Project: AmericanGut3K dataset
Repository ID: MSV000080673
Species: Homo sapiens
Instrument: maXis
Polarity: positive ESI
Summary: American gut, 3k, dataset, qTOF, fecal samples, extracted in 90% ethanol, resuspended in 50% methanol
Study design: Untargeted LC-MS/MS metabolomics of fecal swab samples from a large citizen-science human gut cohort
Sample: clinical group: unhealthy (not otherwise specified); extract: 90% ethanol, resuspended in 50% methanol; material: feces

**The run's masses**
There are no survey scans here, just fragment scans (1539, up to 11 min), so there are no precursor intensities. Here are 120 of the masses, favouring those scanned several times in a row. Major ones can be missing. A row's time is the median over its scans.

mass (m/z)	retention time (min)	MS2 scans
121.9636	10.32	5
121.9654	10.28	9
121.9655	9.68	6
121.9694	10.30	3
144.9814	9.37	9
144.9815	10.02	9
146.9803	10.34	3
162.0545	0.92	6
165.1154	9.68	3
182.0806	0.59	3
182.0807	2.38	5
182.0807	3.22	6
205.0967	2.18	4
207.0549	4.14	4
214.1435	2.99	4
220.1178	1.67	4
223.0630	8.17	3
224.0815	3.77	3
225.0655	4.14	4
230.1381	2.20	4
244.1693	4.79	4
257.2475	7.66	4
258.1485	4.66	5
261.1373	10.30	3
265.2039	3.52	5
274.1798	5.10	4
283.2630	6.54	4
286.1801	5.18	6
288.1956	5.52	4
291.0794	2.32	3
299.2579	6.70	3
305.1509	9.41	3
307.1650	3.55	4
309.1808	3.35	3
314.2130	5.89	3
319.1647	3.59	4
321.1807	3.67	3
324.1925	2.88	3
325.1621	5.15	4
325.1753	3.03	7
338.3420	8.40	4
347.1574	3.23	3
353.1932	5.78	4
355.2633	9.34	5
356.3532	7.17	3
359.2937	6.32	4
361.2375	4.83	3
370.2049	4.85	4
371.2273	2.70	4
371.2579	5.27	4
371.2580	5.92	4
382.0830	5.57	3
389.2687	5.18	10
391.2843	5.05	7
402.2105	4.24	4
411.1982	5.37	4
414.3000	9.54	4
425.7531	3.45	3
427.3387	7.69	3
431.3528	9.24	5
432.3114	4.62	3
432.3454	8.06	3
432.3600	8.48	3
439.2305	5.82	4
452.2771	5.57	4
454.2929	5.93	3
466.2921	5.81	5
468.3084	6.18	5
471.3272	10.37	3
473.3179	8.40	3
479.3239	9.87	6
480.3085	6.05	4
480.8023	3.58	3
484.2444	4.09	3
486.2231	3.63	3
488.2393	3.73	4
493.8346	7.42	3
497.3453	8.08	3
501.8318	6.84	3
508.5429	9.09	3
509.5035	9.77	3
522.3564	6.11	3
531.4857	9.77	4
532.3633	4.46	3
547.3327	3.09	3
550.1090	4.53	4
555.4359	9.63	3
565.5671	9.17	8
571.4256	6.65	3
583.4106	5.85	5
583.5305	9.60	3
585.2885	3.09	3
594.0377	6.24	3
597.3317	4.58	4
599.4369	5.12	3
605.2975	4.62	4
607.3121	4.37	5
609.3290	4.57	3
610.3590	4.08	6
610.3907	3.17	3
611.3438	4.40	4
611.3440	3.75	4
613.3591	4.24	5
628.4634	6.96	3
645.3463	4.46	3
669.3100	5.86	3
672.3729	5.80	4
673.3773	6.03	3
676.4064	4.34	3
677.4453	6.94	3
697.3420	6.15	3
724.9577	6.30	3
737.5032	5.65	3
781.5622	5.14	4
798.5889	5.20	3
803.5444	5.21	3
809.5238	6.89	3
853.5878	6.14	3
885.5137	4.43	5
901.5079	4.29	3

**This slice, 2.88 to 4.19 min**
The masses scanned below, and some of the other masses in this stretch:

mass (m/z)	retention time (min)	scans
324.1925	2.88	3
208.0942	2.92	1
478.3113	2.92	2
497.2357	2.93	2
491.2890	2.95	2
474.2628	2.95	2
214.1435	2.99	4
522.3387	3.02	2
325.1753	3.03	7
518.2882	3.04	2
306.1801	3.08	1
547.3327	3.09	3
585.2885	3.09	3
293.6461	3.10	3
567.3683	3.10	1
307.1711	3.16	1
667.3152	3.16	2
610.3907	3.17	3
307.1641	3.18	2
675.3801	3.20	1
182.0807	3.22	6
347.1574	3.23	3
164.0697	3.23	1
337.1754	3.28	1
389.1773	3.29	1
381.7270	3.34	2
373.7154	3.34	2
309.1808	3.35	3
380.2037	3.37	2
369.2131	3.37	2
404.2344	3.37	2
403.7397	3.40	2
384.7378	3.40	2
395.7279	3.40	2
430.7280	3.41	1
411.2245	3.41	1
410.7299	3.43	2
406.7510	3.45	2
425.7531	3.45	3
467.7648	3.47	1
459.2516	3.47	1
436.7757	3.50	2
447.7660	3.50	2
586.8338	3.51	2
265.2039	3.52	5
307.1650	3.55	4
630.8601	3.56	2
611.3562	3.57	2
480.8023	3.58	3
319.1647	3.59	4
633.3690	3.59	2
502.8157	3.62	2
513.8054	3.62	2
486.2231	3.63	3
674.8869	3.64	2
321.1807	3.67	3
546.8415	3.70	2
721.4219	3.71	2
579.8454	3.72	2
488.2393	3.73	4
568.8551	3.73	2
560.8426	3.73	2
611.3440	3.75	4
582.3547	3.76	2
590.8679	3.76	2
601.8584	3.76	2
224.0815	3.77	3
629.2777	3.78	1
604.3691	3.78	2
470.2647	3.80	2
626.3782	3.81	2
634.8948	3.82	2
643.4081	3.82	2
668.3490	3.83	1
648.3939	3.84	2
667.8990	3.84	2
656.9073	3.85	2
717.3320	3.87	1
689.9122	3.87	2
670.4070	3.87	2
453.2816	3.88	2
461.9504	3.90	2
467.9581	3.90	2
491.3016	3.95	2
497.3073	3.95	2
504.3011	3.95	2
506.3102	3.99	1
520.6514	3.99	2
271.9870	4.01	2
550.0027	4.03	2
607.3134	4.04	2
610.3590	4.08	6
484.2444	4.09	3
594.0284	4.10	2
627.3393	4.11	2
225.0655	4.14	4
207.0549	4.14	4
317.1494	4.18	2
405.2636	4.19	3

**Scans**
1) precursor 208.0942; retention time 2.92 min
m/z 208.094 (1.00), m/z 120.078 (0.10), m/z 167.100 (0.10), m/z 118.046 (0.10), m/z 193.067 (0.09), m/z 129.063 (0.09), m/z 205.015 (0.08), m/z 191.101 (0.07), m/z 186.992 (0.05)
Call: Tentative composition C9H15NNaO3+. Another ion of the same compound would help confirm this.

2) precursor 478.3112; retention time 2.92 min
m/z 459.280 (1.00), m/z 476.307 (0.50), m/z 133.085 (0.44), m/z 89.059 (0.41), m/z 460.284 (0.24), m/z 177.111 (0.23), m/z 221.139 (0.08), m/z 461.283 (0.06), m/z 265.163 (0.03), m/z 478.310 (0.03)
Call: Fragments with one fitting formula: 133.085 C6H13O3+, 89.059 C4H9O2+.

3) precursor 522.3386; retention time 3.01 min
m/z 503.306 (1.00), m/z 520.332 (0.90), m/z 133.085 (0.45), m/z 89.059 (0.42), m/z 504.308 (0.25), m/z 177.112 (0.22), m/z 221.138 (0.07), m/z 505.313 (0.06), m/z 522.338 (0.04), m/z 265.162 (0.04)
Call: Tentatively undecaethylene glycol, OCCOCCOCCOCCOCCOCCOCCOCCOCCOCCOCCO or a related isomer (C22H46O12, [M+NH4]+). What was isolated is the M+2 isotope of that ion. (p = 0.52)

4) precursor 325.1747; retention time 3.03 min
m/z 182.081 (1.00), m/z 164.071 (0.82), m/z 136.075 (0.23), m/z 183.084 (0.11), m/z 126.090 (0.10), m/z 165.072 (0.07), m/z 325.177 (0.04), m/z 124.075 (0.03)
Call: Tentative composition C16H25N2O5+. This spectrum alone may not be enough to confirm it. (p = 0.67)

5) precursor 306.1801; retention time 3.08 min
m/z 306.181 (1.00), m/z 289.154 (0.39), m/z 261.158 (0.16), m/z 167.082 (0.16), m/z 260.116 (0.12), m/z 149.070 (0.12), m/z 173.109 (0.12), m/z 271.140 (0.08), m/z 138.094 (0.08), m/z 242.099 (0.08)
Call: Neutral losses: NH3 to 289.154, CH3NO to 261.158. Tentative composition C16H24N3O3+. A better scan would help confirm this.

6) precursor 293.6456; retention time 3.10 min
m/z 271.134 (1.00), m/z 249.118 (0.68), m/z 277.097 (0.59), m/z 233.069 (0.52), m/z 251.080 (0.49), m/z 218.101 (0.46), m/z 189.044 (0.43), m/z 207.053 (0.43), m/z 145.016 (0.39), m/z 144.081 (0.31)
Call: Unassigned.

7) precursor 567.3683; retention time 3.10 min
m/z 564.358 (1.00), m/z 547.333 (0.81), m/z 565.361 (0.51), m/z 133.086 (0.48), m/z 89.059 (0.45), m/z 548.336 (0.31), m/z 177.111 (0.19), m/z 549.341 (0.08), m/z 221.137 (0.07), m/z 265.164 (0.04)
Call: Fragments with one fitting formula: 133.086 C6H13O3+, 89.059 C4H9O2+.

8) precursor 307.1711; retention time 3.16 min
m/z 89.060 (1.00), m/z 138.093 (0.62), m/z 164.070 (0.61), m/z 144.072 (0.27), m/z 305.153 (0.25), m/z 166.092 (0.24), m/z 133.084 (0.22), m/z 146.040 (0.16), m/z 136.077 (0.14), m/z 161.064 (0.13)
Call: No confident match or formula.

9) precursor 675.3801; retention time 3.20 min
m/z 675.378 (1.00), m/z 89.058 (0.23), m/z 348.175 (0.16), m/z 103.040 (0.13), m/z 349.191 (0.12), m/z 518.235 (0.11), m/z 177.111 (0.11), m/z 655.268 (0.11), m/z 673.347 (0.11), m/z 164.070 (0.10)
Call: Tentative composition C30H59O16+. A better scan would help confirm this.

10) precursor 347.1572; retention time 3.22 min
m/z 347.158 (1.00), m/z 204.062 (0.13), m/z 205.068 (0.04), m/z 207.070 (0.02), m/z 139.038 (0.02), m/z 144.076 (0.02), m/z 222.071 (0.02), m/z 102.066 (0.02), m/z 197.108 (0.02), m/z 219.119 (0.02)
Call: Fragments with one fitting formula: 144.076 C5H10N3O2+, 139.038 C7H7O3+, 102.066 C3H8N3O+.

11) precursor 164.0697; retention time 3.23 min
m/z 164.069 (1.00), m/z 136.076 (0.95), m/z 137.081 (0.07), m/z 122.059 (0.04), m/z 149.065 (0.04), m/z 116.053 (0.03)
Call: Tentative composition C9H10NO2+. Another ion of the same compound would help confirm this. (p = 0.88)

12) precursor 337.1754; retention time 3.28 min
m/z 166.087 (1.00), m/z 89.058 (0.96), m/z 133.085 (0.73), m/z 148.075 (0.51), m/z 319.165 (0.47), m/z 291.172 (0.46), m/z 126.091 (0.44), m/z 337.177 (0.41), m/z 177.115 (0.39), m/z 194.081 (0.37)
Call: Neutral losses: H2O to 319.165. Tentative composition C17H25N2O5+. Another ion of the same compound would help confirm this. (p = 0.82)

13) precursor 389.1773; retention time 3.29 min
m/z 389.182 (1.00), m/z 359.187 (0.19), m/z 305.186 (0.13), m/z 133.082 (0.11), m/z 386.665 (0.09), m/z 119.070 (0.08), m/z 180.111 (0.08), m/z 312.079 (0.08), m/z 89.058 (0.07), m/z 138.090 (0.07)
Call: Fragments with one fitting formula: 119.070 C5H11O3+.

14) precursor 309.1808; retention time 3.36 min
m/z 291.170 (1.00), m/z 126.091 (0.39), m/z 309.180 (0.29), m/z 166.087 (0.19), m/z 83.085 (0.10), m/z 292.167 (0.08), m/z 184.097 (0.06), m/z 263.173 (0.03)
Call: Neutral losses: H2O to 291.170. Tentative composition C16H25N2O4+. A better scan would help confirm this. (p = 0.88)

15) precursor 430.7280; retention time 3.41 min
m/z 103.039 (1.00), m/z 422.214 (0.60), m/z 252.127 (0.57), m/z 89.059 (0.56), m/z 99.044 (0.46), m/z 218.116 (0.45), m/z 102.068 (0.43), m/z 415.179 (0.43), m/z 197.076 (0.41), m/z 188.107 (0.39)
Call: Fragments with one fitting formula: 99.044 C5H7O2+, 89.059 C4H9O2+.

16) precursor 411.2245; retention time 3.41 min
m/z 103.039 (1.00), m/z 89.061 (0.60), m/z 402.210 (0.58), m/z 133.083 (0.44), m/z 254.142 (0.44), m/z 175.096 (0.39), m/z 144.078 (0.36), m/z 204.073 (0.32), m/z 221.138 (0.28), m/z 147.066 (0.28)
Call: Fragments with one fitting formula: 147.066 C7H7N4+.

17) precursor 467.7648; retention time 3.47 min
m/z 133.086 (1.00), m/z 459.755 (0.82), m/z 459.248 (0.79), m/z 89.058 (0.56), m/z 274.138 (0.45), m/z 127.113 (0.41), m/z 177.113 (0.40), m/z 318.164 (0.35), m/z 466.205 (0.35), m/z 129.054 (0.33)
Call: Fragments with one fitting formula: 129.054 C6H9O3+.

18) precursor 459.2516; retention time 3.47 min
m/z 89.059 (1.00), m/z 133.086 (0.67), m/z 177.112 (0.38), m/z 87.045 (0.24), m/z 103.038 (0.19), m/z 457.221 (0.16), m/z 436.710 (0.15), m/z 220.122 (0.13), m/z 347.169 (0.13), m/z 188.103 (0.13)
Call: Fragments with one fitting formula: 103.038 C4H7O3+, 89.059 C4H9O2+.

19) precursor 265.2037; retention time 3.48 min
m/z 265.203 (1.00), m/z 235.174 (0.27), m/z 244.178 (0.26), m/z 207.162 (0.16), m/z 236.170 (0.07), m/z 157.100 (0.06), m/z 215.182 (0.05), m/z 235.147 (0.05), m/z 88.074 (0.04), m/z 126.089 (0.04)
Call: Unassigned.

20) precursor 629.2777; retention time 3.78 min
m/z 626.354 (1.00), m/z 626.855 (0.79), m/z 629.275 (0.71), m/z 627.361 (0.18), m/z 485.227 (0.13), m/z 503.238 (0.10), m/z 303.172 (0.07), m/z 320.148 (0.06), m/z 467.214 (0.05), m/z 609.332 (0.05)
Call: The ion is C28H46NaO14+. Another ion of the same compound would help confirm this. Some main peaks are unassigned, so the spectrum may be mixed.

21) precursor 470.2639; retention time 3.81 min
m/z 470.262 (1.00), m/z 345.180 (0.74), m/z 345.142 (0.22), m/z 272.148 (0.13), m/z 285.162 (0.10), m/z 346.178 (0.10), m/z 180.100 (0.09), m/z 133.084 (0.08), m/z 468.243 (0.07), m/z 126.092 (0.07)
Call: Tentative composition C26H36N3O5+. Possibly formed in the source. (p = 0.51)

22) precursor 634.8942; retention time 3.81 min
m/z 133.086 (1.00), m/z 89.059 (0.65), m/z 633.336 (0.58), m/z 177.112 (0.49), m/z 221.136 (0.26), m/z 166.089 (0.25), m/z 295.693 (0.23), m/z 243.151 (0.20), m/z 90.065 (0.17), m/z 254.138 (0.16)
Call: Fragments with one fitting formula: 133.086 C6H13O3+, 89.059 C4H9O2+.

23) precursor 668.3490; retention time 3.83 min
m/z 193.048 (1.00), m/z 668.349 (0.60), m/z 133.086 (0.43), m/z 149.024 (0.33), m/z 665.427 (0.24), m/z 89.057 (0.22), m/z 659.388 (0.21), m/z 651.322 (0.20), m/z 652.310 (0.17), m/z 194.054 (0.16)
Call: C30H54NO15+; most likely C30H50O15 as [M+NH4]+. No structure assigned. (p = 0.90) Likely class: Benzene and substituted derivatives. A better scan would help confirm this.

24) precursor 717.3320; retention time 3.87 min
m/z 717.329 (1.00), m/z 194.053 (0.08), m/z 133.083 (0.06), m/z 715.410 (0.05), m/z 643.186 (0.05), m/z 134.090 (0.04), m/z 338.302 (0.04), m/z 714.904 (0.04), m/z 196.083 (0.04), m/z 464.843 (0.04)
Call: Tentative composition C32H54NaO16+. Another ion of the same compound would help confirm this.

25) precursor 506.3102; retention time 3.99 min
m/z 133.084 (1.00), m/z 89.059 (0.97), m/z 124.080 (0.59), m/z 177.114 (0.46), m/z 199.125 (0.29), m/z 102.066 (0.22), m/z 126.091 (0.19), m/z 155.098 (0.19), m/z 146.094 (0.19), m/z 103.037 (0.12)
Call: Tentative composition C28H44NO7+.

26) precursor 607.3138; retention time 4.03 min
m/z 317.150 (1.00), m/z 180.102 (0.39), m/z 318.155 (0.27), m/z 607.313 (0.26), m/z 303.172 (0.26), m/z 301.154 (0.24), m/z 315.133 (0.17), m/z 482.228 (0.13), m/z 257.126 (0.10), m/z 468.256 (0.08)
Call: C33H43N4O7+; most likely C33H42N4O7 as [M+H]+. No structure assigned. (p = 0.94).
Possible structures for C33H42N4O7 [M+H]+ (probability): C=CC1=C(C)C(Cc2[nH]c(Cc3[nH]c(C=C4NC(=O)C(C)C4CC)c(C)c3CCC(=O)O)c(CC(O)C(=O)O)c2C)NC1=O: 0.08; C=CC1=C(C)C(Cc2[nH]c(Cc3[nH]c(C=C4NC(=O)C(C)C4CCO)c(C)c3CCC(=O)O)c(CCC(=O)O)c2C)NC1=O: 0.04; C=CC1=C(C)C(Cc2[nH]c(Cc3[nH]c(C=C4NC(=O)C(C)C4C(C)O)c(C)c3CCC(=O)O)c(CCC(=O)O)c2C)NC1=O: 0.04; CC=C1C(=O)NC(Cc2[nH]c(Cc3[nH]c(C=C4NC(=O)C(C)C4CC)c(C)c3CCC(=O)O)c(CCC(=O)O)c2C)C1=CO: 0.03; something else: 0.81

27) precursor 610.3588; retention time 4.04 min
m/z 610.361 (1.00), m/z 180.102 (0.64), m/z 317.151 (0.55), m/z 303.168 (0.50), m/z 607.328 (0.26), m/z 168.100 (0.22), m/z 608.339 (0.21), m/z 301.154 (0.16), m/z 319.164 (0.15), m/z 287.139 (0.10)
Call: C33H48N5O6+; most likely C33H44N4O6 as [M+NH4]+. No structure assigned.

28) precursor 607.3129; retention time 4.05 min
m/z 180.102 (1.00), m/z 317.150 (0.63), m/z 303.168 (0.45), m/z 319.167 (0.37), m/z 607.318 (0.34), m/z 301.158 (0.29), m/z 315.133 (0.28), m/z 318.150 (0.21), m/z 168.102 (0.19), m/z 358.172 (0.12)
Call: C33H43N4O7+; most likely C33H42N4O7 as [M+H]+. No structure assigned. A better scan would help confirm this. (p = 0.80)

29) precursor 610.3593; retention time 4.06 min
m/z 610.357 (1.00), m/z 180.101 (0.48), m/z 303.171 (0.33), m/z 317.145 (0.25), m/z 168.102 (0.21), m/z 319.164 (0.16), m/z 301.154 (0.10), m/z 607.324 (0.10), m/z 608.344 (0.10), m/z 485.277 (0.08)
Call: Peaks explained: 319.164 C17H23N2O4+, 180.101 C10H14NO2+, 168.102 C9H14NO2+. C33H48N5O6+; most likely C33H44N4O6 as [M+NH4]+. No structure assigned. (p = 0.86).
Possible structures for C33H44N4O6 [M+NH4]+ (probability): Urobilinogen, CCC1=C(C)C(Cc2[nH]c(Cc3[nH]c(CC4NC(=O)C(C)=C4CC)c(C)c3CCC(=O)O)c(CCC(=O)O)c2C)NC1=O: 0.40; CCC1=C(C)C(Cc2[nH]c(Cc3[nH]c(CC4NC(=O)C(CC)=C4C)c(C)c3CCC(=O)O)c(CCC(=O)O)c2C)NC1=O: 0.03; something else: 0.57

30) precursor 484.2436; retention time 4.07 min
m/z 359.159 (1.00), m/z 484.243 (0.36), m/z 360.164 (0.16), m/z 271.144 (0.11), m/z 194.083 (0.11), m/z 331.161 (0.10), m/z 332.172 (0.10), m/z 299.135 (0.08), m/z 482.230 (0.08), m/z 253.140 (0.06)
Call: The ion is C26H34N3O6+. A better scan would help confirm this. (p = 0.93)

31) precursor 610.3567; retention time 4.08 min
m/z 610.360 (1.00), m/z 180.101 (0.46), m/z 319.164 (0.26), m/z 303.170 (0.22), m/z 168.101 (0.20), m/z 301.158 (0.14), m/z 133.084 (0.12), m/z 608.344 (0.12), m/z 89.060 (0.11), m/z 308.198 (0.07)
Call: C33H48N5O6+; most likely C33H44N4O6 as [M+NH4]+. No structure assigned. (p = 0.79). Likely class: Tetrapyrroles and derivatives. A better scan would help confirm this.
Possible structures for C33H44N4O6 [M+NH4]+ (probability): Urobilinogen, CCC1=C(C)C(Cc2[nH]c(Cc3[nH]c(CC4NC(=O)C(C)=C4CC)c(C)c3CCC(=O)O)c(CCC(=O)O)c2C)NC1=O: 0.33; CCC1=C(C)C(Cc2[nH]c(Cc3[nH]c(CC4NC(=O)C(CC)=C4C)c(C)c3CCC(=O)O)c(CCC(=O)O)c2C)NC1=O: 0.03; something else: 0.64

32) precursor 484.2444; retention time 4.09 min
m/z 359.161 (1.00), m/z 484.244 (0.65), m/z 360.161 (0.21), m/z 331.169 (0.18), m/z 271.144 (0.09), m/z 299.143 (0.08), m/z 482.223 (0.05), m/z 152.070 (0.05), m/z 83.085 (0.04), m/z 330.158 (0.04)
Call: Tentative composition C26H34N3O6+.

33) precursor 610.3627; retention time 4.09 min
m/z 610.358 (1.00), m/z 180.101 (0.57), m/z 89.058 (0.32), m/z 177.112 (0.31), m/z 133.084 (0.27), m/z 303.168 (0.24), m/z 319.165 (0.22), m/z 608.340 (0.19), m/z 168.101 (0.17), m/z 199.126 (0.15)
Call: Fragments with one fitting formula: 168.101 C9H14NO2+.

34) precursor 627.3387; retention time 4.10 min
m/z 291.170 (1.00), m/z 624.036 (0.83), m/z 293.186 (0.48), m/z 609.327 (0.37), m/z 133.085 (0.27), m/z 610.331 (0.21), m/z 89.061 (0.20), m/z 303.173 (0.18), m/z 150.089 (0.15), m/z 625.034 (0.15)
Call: Neutral losses: H2O to 609.327. Peaks explained: 609.327 C33H45N4O7+, 303.173 C22H23O+. C33H47N4O8+; most likely C33H46N4O8 as [M+H]+. No structure assigned.

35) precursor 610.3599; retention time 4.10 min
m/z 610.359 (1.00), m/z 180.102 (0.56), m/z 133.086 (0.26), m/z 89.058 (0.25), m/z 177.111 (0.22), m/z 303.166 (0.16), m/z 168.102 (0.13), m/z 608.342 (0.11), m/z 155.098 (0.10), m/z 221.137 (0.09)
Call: C33H48N5O6+; most likely C33H44N4O6 as [M+NH4]+. No structure assigned. (p = 0.88). Likely class: Tetrapyrroles and derivatives.
Possible structures for C33H44N4O6 [M+NH4]+ (probability): Urobilinogen, CCC1=C(C)C(Cc2[nH]c(Cc3[nH]c(CC4NC(=O)C(C)=C4CC)c(C)c3CCC(=O)O)c(CCC(=O)O)c2C)NC1=O: 0.46; something else: 0.54

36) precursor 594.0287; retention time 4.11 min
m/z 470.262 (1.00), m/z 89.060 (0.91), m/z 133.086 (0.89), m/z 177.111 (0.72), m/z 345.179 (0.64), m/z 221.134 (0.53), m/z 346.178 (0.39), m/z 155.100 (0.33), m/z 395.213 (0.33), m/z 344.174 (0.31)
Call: Fragments with one fitting formula: 89.060 C4H9O2+.

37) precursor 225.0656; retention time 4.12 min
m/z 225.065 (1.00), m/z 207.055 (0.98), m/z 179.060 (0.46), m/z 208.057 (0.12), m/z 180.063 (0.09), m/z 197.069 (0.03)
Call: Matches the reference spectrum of phenazine-1-carboxylic acid. Formula C13H8N2O2, ion [M+H]+, structure O=C(O)c1cccc2nc3ccccc3nc12.

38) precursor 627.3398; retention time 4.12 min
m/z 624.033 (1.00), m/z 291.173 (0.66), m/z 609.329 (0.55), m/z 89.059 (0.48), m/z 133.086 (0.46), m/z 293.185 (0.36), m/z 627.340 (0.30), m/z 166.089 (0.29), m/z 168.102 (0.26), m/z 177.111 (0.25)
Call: C33H47N4O8+; most likely C33H46N4O8 as [M+H]+. No structure assigned. A better scan would help confirm this. (p = 0.78)

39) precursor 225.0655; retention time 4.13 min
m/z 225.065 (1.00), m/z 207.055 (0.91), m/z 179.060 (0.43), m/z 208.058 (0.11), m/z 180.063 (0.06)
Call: Best structure, with high confidence: phenazine-1-carboxylic acid, O=C(O)c1cccc2nc3ccccc3nc12 (C13H8N2O2, [M+H]+). (p = 0.95).
Possible structures for C13H8N2O2 [M+H]+ (probability): phenazine-1-carboxylic acid, O=C(O)c1cccc2nc3ccccc3nc12: 0.95; something else: 0.05

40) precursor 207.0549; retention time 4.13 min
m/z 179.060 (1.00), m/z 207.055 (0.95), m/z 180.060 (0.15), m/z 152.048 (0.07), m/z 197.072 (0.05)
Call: Comes out with scan 37, and the two masses fit one molecule, C13H8N2O2, as [M+H]+ there and [M+H-H2O]+ here. So this ion is probably C13H7N2O+.

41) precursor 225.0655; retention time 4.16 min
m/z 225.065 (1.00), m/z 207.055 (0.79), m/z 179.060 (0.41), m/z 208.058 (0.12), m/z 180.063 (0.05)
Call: Assigned product ions: 207.055 C13H7N2O+, 179.060 C12H7N2+. Best structure, with high confidence: phenazine-1-carboxylic acid, O=C(O)c1cccc2nc3ccccc3nc12 (C13H8N2O2, [M+H]+). (p = 0.95).
Possible structures for C13H8N2O2 [M+H]+ (probability): phenazine-1-carboxylic acid, O=C(O)c1cccc2nc3ccccc3nc12: 0.95; something else: 0.05

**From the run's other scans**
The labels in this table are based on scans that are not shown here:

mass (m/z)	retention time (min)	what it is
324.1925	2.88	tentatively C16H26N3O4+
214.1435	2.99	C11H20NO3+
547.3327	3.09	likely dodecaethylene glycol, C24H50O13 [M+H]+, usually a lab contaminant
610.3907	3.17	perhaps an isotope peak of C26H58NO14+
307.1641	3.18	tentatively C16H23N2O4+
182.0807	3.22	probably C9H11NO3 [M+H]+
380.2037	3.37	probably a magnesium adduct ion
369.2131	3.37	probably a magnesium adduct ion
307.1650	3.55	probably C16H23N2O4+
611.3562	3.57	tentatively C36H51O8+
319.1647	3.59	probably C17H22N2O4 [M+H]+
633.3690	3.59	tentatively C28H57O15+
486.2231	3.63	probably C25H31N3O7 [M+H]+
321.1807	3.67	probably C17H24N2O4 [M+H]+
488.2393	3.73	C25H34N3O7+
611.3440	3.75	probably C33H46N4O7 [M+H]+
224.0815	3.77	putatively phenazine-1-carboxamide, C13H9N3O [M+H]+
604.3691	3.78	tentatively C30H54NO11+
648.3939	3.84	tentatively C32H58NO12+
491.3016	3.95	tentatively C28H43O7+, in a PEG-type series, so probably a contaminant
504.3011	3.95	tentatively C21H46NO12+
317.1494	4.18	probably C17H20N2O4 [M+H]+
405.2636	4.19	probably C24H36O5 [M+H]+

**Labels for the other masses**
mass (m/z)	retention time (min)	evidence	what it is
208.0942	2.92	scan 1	tentatively C9H15NNaO3+
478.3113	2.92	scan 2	no label
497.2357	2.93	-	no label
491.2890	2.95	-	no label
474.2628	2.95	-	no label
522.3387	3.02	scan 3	perhaps an isotope peak of C22H50NO12+
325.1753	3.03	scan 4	tentatively C16H25N2O5+
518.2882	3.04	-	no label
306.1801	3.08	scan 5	tentatively C16H24N3O3+
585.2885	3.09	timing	probably [M+K]+ of the molecule that gives 547.3327 (likely dodecaethylene glycol), usually a lab contaminant
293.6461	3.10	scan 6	no label
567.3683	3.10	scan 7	no label
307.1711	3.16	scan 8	no label
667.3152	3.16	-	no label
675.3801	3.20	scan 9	tentatively C30H59O16+
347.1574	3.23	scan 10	no label
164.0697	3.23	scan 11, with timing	probably [M+H-H2O]+ of the molecule that gives 182.0807 (C9H11NO3)
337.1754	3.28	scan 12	tentatively C17H25N2O5+
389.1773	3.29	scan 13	no label
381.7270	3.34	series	probably an ethoxylated polymer, in a series with steps of C2H4O
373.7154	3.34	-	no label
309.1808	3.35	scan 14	tentatively C16H25N2O4+
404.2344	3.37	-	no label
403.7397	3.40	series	probably an ethoxylated polymer, in a series with steps of C2H4O
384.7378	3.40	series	probably an ethoxylated polymer, in a series with steps of C2H4O
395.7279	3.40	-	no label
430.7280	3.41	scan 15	no label
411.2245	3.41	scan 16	no label
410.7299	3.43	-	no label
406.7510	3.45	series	probably an ethoxylated polymer, in a series with steps of C2H4O
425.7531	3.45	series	probably an ethoxylated polymer, in a series with steps of C2H4O
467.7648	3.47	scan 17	no label
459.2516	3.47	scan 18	no label
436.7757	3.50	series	probably an ethoxylated polymer, in a series with steps of C2H4O
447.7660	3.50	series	probably an ethoxylated polymer, in a series with steps of C2H4O
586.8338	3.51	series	probably an ethoxylated polymer, in a series with steps of C2H4O
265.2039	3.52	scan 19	no label
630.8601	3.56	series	probably an ethoxylated polymer, in a series with steps of C2H4O
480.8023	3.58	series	probably an ethoxylated polymer, in a series with steps of C2H4O
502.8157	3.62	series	probably an ethoxylated polymer, in a series with steps of C2H4O
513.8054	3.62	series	probably an ethoxylated polymer, in a series with steps of C2H4O
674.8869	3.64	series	probably an ethoxylated polymer, in a series with steps of C2H4O
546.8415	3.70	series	probably an ethoxylated polymer, in a series with steps of C2H4O
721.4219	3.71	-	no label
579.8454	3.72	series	probably an ethoxylated polymer, in a series with steps of C2H4O
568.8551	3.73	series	probably an ethoxylated polymer, in a series with steps of C2H4O
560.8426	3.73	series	probably an ethoxylated polymer, in a series with steps of C2H4O
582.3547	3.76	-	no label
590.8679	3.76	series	probably an ethoxylated polymer, in a series with steps of C2H4O
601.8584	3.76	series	probably an ethoxylated polymer, in a series with steps of C2H4O
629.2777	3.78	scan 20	probably C28H46NaO14+ (the spectrum may be mixed)
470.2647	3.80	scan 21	tentatively C26H36N3O5+
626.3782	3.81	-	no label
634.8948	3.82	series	probably an ethoxylated polymer, in a series with steps of C2H4O
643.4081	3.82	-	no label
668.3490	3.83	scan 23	probably C30H50O15 [M+NH4]+
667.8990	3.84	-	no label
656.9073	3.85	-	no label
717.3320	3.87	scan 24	tentatively C32H54NaO16+
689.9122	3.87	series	probably an ethoxylated polymer, in a series with steps of C2H4O
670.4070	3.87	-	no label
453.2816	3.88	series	probably an ethoxylated polymer, in a series with steps of C2H4O
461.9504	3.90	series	probably an ethoxylated polymer, in a series with steps of C2H4O
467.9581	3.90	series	probably an ethoxylated polymer, in a series with steps of C2H4O
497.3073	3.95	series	probably an ethoxylated polymer, in a series with steps of C2H4O
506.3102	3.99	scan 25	tentatively C28H44NO7+
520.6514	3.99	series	probably an ethoxylated polymer, in a series with steps of C2H4O
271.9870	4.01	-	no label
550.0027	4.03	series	probably an ethoxylated polymer, in a series with steps of C2H4O
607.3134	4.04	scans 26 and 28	probably C33H42N4O7 [M+H]+
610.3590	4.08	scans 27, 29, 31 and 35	probably C33H44N4O6 [M+NH4]+
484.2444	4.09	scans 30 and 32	probably C26H34N3O6+
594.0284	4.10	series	probably an ethoxylated polymer, in a series with steps of C2H4O
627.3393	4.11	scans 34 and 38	probably C33H46N4O8 [M+H]+
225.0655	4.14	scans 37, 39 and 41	putatively phenazine-1-carboxylic acid, C13H8N2O2 [M+H]+
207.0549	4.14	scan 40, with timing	probably [M+H-H2O]+ of the molecule that gives 225.0655 (putatively phenazine-1-carboxylic acid)

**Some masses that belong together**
- At 3.09 min, 2 masses probably come from one molecule, likely dodecaethylene glycol (C24H50O13), usually a lab contaminant: 547.3327 [M+H]+ and 585.2885 [M+K]+.
- At 3.22 min, 2 masses probably come from one molecule, C9H11NO3: 182.0807 [M+H]+ and 164.0697 [M+H-H2O]+.
- At 4.14 min, 2 masses probably come from one molecule, putatively phenazine-1-carboxylic acid (C13H8N2O2): 225.0655 [M+H]+ and 207.0549 [M+H-H2O]+.